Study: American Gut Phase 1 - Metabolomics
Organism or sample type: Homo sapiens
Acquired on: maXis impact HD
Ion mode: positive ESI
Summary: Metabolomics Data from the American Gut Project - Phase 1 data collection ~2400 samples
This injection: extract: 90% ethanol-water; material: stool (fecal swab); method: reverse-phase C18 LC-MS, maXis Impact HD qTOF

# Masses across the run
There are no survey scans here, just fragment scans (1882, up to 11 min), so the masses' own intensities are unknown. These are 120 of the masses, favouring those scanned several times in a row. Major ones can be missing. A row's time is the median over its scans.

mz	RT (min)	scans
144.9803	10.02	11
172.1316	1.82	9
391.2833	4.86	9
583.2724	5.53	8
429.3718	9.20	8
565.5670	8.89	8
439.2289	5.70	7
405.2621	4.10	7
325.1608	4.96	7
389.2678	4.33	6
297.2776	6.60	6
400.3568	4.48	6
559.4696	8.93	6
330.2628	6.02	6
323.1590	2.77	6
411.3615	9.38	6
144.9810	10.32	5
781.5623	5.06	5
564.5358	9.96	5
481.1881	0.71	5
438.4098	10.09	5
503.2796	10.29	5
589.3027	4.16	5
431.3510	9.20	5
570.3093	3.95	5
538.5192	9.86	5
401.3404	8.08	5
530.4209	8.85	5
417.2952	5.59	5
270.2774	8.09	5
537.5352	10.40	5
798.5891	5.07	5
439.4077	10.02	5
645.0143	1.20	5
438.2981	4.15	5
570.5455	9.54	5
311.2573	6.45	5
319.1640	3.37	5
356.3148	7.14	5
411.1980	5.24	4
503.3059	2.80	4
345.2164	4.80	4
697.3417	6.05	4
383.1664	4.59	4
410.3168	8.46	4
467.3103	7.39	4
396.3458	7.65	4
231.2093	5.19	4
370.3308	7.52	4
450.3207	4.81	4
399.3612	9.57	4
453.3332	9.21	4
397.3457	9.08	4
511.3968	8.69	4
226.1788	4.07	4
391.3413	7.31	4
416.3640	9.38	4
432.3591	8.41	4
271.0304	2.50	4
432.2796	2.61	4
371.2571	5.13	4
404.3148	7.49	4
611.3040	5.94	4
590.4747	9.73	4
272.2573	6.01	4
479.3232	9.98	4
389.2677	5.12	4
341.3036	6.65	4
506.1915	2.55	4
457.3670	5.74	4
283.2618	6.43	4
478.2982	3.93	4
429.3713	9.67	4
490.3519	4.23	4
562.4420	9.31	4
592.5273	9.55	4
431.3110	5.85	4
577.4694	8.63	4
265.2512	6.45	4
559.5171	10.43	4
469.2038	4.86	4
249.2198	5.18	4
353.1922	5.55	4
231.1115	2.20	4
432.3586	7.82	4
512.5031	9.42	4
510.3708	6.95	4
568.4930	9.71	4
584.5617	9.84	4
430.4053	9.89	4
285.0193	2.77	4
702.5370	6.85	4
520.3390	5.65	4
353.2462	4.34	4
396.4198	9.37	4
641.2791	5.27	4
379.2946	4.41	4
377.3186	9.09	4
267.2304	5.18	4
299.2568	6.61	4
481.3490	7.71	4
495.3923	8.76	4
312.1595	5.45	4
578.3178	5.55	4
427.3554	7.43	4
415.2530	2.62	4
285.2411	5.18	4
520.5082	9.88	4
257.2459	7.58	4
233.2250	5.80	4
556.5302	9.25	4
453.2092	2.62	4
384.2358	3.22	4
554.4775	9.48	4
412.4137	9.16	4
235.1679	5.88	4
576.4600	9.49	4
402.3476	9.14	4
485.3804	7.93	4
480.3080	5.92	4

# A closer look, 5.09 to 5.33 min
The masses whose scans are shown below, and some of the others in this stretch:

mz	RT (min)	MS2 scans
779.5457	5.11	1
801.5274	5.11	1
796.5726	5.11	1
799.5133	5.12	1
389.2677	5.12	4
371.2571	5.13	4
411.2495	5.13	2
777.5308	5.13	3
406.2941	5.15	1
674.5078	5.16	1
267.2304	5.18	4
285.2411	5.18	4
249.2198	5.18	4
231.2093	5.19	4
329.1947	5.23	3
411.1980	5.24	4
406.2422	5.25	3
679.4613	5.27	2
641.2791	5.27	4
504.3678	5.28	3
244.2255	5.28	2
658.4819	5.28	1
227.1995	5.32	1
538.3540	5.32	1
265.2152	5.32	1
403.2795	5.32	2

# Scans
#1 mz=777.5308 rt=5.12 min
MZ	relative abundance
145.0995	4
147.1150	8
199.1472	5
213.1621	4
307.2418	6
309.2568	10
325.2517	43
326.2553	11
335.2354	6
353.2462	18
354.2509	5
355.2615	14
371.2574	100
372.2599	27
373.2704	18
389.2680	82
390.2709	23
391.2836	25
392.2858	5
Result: The ion is C48H73O8+.

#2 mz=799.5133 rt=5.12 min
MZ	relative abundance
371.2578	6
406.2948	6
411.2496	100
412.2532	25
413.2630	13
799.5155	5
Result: The ion is C48H72NaO8+. (p = 1.00). Class: Steroids and steroid derivatives.
Annotated peaks:
- 411.2496 C26H35O4+

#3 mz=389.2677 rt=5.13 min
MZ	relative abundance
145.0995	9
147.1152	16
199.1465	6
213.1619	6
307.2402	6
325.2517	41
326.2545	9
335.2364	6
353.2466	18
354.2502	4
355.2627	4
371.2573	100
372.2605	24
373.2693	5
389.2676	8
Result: The ion is C24H37O4+.

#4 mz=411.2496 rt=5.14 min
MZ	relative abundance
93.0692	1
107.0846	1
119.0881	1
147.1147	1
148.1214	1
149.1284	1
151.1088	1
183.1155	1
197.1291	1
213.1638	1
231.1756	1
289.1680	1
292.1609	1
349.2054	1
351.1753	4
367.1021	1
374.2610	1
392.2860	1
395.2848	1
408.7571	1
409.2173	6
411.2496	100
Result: Best ion formula, uncertain: C24H36NaO4+. This scan alone may not settle the call.

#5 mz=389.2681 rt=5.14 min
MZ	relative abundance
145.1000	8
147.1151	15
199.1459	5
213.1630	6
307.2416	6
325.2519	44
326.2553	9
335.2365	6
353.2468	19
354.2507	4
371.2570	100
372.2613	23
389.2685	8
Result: Tentatively 3,12-Diketocholanic acid, CC(CCC(=O)O)C1CCC2C3CCC4CC(=O)CCC4(C)C3CC(=O)C12C or a related isomer (C24H36O4, [M+H]+). (p = 0.51). Class: Steroids and steroid derivatives.
Annotated peaks:
- 389.2685 precursor
- 371.2570 C24H35O3+ (H2O lost)
- 213.1630 C16H21+ (C8H16O4 lost)
- 199.1459 C15H19+ (C9H18O4 lost)
- 147.1151 C11H15+
- 145.1000 C11H13+
Chance of each structure for C24H36O4 [M+H]+:
- 3,12-Diketocholanic acid, CC(CCC(=O)O)C1CCC2C3CCC4CC(=O)CCC4(C)C3CC(=O)C12C: 0.32
- 7,12-Dioxo-5beta-cholan-24-oic acid, CC(CCC(=O)O)C1CCC2C3C(=O)CC4CCCCC4(C)C3CC(=O)C12C: 0.05
- not listed: 0.63

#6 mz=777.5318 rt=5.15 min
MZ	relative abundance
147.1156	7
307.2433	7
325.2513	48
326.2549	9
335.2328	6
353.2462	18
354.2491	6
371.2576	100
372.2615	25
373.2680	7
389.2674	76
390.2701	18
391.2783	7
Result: Appears at about the same time as scan 5, and together they fit one molecule, C24H36O4, as [M+H]+ there and [2M+H]+ here. The ion is then C48H73O8+.

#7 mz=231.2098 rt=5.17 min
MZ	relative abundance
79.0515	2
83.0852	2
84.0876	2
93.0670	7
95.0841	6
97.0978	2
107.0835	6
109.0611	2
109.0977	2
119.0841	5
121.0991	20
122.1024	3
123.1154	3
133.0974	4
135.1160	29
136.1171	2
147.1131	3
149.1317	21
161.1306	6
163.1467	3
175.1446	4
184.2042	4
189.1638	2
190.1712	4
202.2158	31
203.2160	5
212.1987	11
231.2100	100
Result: The ion is C17H27+. This scan alone may not settle the call. (p = 0.98).
Annotated peaks:
- 231.2100 precursor
- 163.1467 C12H19+ (C5H8 lost)
- 161.1306 C12H17+ (C5H10 lost)
- 149.1317 C11H17+ (C6H10 lost)
- 135.1160 C10H15+ (C7H12 lost)
- 123.1154 C9H15+ (C8H12 lost)
- 121.0991 C9H13+ (C8H14 lost)
- 119.0841 C9H11+ (C8H16 lost)
- 107.0835 C8H11+ (C9H16 lost)
- 95.0841 C7H11+ (C10H16 lost)
- 83.0852 C6H11+ (C11H16 lost)
Chance of each structure for C17H28O [M+H-H2O]+:
- OC1(C2CCC3CCCCC3C2)C2CCCCC21: 0.10
- 8-(cyclohepten-1-yl)spiro[4.5]decan-8-ol, OC1(C2=CCCCCC2)CCC2(CCCC2)CC1: 0.05
- di(cycloocten-1-yl)methanol, OC(C1=CCCCCCC1)C1=CCCCCCC1: 0.04
- not listed: 0.81

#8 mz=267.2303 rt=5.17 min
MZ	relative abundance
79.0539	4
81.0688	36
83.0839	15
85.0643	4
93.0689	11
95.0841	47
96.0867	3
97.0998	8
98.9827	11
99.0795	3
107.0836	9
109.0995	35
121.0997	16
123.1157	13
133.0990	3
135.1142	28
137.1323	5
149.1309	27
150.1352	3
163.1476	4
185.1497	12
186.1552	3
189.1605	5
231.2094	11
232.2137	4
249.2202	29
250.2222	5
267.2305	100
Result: The ion is C17H31O2+. (p = 0.99).
Annotated peaks:
- 267.2305 precursor
- 249.2202 C17H29O+ (H2O lost)
- 231.2094 C17H27+ (2 H2O lost)
- 163.1476 C12H19+ (C5H12O2 lost)
- 149.1309 C11H17+ (C6H14O2 lost)
- 137.1323 C10H17+ (C7H14O2 lost)
- 133.0990 C10H13+
- 123.1157 C9H15+ (C8H16O2 lost)
- 121.0997 C9H13+ (C8H18O2 lost)
- 109.0995 C8H13+ (C9H18O2 lost)
- 107.0836 C8H11+ (C9H20O2 lost)
- 99.0795 C6H11O+ (C11H20O lost)
- 97.0998 C7H13+ (C10H18O2 lost)
- 95.0841 C7H11+ (C10H20O2 lost)
- 93.0689 C7H9+ (C10H22O2 lost)
- 85.0643 C5H9O+ (C12H22O lost)
- 83.0839 C6H11+ (C11H20O2 lost)
- 81.0688 C6H9+ (C11H22O2 lost)
- 79.0539 C6H7+ (C11H24O2 lost)

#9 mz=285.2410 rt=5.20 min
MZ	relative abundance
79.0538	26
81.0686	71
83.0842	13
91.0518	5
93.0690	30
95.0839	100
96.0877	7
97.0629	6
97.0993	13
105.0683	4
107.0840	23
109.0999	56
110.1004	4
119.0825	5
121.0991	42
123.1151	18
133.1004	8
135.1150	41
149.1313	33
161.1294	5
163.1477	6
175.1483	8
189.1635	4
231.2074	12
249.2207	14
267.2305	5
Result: The ion is C17H33O3+. (p = 0.99).
Annotated peaks:
- 267.2305 C17H31O2+ (H2O lost)
- 231.2074 C17H27+ (3 H2O lost)
- 149.1313 C11H17+
- 135.1150 C10H15+
- 133.1004 C10H13+
- 123.1151 C9H15+ (C8H18O3 lost)
- 121.0991 C9H13+
- 109.0999 C8H13+ (C9H20O3 lost)
- 107.0840 C8H11+
- 105.0683 C8H9+
- 97.0993 C7H13+ (C10H20O3 lost)
- 97.0629 C6H9O+ (C11H24O2 lost)
- 95.0839 C7H11+ (C10H22O3 lost)
- 93.0690 C7H9+
- 83.0842 C6H11+
- 81.0686 C6H9+
- 79.0538 C6H7+

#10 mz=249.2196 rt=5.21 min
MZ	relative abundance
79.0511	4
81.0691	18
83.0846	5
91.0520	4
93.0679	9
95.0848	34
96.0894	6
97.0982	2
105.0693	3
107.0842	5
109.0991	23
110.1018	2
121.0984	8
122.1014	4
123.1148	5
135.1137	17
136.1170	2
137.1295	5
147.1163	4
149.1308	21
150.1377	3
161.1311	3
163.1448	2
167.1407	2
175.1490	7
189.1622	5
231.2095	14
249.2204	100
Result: The ion is C17H29O+. (p = 1.00).
Annotated peaks:
- 249.2204 precursor
- 231.2095 C17H27+ (H2O lost)
- 189.1622 C14H21+ (C3H8O lost)
- 167.1407 C11H19O+ (C6H10 lost)
- 161.1311 C12H17+ (C5H12O lost)
- 149.1308 C11H17+ (C6H12O lost)
- 147.1163 C11H15+ (C6H14O lost)
- 123.1148 C9H15+ (C8H14O lost)
- 109.0991 C8H13+ (C9H16O lost)
- 107.0842 C8H11+ (C9H18O lost)
- 105.0693 C8H9+ (C9H20O lost)
- 95.0848 C7H11+ (C10H18O lost)
- 93.0679 C7H9+ (C10H20O lost)
- 83.0846 C6H11+ (C11H18O lost)
- 81.0691 C6H9+ (C11H20O lost)

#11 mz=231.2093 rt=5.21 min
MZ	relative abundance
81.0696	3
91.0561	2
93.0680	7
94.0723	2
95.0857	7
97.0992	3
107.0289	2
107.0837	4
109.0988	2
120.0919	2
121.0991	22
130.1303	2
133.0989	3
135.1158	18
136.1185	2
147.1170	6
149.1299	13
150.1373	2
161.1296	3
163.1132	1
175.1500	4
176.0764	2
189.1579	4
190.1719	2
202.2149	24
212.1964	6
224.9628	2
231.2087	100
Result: The ion is C17H27+. (p = 1.00).
Annotated peaks:
- 231.2087 precursor
- 149.1299 C11H17+ (C6H10 lost)
- 135.1158 C10H15+ (C7H12 lost)
- 133.0989 C10H13+ (C7H14 lost)
- 121.0991 C9H13+ (C8H14 lost)
- 107.0837 C8H11+ (C9H16 lost)
- 97.0992 C7H13+ (C10H14 lost)
- 95.0857 C7H11+ (C10H16 lost)
- 93.0680 C7H9+ (C10H18 lost)
- 81.0696 C6H9+ (C11H18 lost)
Chance of each structure for C17H28O [M+H-H2O]+:
- OC1(C2CCC3CCCCC3C2)C2CCCCC21: 0.10
- 8-(cyclohepten-1-yl)spiro[4.5]decan-8-ol, OC1(C2=CCCCCC2)CCC2(CCCC2)CC1: 0.05
- di(cycloocten-1-yl)methanol, OC(C1=CCCCCCC1)C1=CCCCCCC1: 0.04
- not listed: 0.81

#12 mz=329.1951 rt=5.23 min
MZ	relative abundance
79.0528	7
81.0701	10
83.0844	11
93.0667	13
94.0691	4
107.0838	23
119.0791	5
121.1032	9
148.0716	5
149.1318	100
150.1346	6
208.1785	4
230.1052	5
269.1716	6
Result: The ion is C17H29O6+. This scan alone may not settle the call. (p = 0.91).
Annotated peaks:
- 269.1716 C15H25O4+ (C2H4O2 lost)
- 149.1318 C11H17+ (C6H12O6 lost)
- 107.0838 C8H11+
- 83.0844 C6H11+
- 81.0701 C6H9+
- 79.0528 C6H7+

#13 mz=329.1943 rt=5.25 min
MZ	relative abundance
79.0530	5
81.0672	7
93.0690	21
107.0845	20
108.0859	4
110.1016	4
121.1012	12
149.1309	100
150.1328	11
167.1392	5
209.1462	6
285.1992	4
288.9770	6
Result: The ion is C17H29O6+. This scan alone may not settle the call. (p = 0.91).
Annotated peaks:
- 149.1309 C11H17+ (C6H12O6 lost)
- 107.0845 C8H11+
- 93.0690 C7H9+
- 79.0530 C6H7+

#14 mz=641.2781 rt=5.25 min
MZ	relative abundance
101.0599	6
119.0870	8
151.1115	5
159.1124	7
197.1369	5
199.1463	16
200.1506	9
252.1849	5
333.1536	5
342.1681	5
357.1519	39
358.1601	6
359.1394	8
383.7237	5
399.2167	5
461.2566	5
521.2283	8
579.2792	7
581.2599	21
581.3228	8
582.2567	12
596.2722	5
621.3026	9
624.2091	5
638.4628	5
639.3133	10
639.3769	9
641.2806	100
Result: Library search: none. Formula: undetermined.

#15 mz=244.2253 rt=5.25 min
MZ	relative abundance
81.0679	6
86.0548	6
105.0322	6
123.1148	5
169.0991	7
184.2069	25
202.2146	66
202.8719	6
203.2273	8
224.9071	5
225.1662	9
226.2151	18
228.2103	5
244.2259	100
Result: The ion is C14H30NO2+. This scan alone may not settle the call. (p = 0.93).
Annotated peaks:
- 244.2259 precursor
- 226.2151 C14H28NO+ (H2O lost)
- 202.2146 C12H28NO+ (C2H2O lost)
- 123.1148 C9H15+
- 81.0679 C6H9+
Chance of each structure:
- N-lauroylethanolamine, CCCCCCCCCCCC(=O)NCCO as [M+H]+: 0.19
- delta-Tetradecalactone, CCCCCCCCCC1CCCC(=O)O1 as [M+NH4]+: 0.06
- not listed: 0.75

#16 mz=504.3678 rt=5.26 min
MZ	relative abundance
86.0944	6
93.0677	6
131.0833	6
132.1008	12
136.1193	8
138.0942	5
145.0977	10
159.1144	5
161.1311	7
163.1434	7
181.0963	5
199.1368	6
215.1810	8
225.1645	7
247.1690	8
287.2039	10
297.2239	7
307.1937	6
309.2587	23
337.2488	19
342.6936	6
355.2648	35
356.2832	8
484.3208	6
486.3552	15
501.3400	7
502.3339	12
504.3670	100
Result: Best ion formula, uncertain: C30H50NO5+. This scan alone may not settle the call.

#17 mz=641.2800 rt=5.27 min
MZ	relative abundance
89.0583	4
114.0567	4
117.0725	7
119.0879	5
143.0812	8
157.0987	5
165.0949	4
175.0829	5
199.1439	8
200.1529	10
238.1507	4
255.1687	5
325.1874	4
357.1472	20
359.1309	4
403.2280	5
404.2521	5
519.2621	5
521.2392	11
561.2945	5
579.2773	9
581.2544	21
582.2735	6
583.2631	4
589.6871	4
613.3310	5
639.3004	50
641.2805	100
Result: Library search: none. Formula: undetermined. Precursor loses C2H4O2 to 581.2544. Low-mass fragments fit 89.0583 C4H9O2+.

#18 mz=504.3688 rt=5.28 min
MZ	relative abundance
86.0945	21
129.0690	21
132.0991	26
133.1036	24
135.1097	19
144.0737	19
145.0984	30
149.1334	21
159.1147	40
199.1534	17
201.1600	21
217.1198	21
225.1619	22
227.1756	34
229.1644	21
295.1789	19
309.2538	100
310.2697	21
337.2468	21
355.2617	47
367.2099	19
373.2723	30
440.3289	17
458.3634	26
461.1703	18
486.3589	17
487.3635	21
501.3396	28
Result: Best ion formula, uncertain: C30H50NO5+.

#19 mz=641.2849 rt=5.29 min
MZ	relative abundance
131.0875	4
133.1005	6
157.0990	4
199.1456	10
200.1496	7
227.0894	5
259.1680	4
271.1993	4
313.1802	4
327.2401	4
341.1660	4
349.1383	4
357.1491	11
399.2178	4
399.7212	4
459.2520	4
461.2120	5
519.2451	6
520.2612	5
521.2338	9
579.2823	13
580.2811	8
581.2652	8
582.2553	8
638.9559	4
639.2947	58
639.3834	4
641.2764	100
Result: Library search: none. Formula: undetermined. Low-mass fragments fit 157.0990 C12H13+, 133.1005 C10H13+.

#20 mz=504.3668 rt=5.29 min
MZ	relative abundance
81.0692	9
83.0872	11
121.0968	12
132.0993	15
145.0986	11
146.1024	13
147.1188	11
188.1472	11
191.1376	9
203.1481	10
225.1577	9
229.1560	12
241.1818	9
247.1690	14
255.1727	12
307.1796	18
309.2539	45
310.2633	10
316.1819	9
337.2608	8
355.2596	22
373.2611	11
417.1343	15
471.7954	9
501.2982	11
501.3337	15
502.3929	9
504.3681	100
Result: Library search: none. Formula: undetermined. Low-mass fragments fit 81.0692 C6H9+.

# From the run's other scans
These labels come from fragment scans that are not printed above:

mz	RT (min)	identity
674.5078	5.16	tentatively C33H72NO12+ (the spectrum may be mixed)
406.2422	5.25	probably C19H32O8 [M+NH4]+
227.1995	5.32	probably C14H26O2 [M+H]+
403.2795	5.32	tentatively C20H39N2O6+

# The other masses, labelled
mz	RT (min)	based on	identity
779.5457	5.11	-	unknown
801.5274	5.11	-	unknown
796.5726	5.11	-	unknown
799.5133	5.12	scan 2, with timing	probably [2M+Na]+ of the molecule that gives 389.2677 (tentatively 3,12-Diketocholanic acid or an isomer)
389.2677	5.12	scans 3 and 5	tentatively 3,12-Diketocholanic acid or an isomer, C24H36O4 [M+H]+
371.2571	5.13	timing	probably [M+H-H2O]+ of the molecule that gives 389.2677 (tentatively 3,12-Diketocholanic acid or an isomer)
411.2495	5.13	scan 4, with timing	probably [M+Na]+ of the molecule that gives 389.2677 (tentatively 3,12-Diketocholanic acid or an isomer)
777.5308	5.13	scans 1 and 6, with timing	probably [2M+H]+ of the molecule that gives 389.2677 (tentatively 3,12-Diketocholanic acid or an isomer)
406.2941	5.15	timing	probably [M+NH4]+ of the molecule that gives 389.2677 (tentatively 3,12-Diketocholanic acid or an isomer)
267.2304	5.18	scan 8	C17H31O2+
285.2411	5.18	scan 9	C17H33O3+
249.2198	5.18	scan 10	C17H29O+
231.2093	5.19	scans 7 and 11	probably C17H27+
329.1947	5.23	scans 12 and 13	probably C17H29O6+
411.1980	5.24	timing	probably [M+Na]+ of the molecule that gives 406.2422 (C19H32O8)
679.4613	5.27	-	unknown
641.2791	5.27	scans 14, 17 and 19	unknown
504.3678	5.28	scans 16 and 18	tentatively C30H50NO5+
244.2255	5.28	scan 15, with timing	probably [M+NH4]+ of the molecule that gives 227.1995 (C14H26O2)
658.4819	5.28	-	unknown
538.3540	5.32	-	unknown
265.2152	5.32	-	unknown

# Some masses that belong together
- At 5.12 min, 6 masses probably come from one molecule, tentatively 3,12-Diketocholanic acid or an isomer (C24H36O4): 389.2677 [M+H]+, 411.2495 [M+Na]+, 406.2941 [M+NH4]+, 371.2571 [M+H-H2O]+, 777.5308 [2M+H]+ and 799.5133 [2M+Na]+.
- At 5.25 min, 2 masses probably come from one molecule, C19H32O8: 406.2422 [M+NH4]+ and 411.1980 [M+Na]+.
- At 5.32 min, 2 masses probably come from one molecule, C14H26O2: 227.1995 [M+H]+ and 244.2255 [M+NH4]+.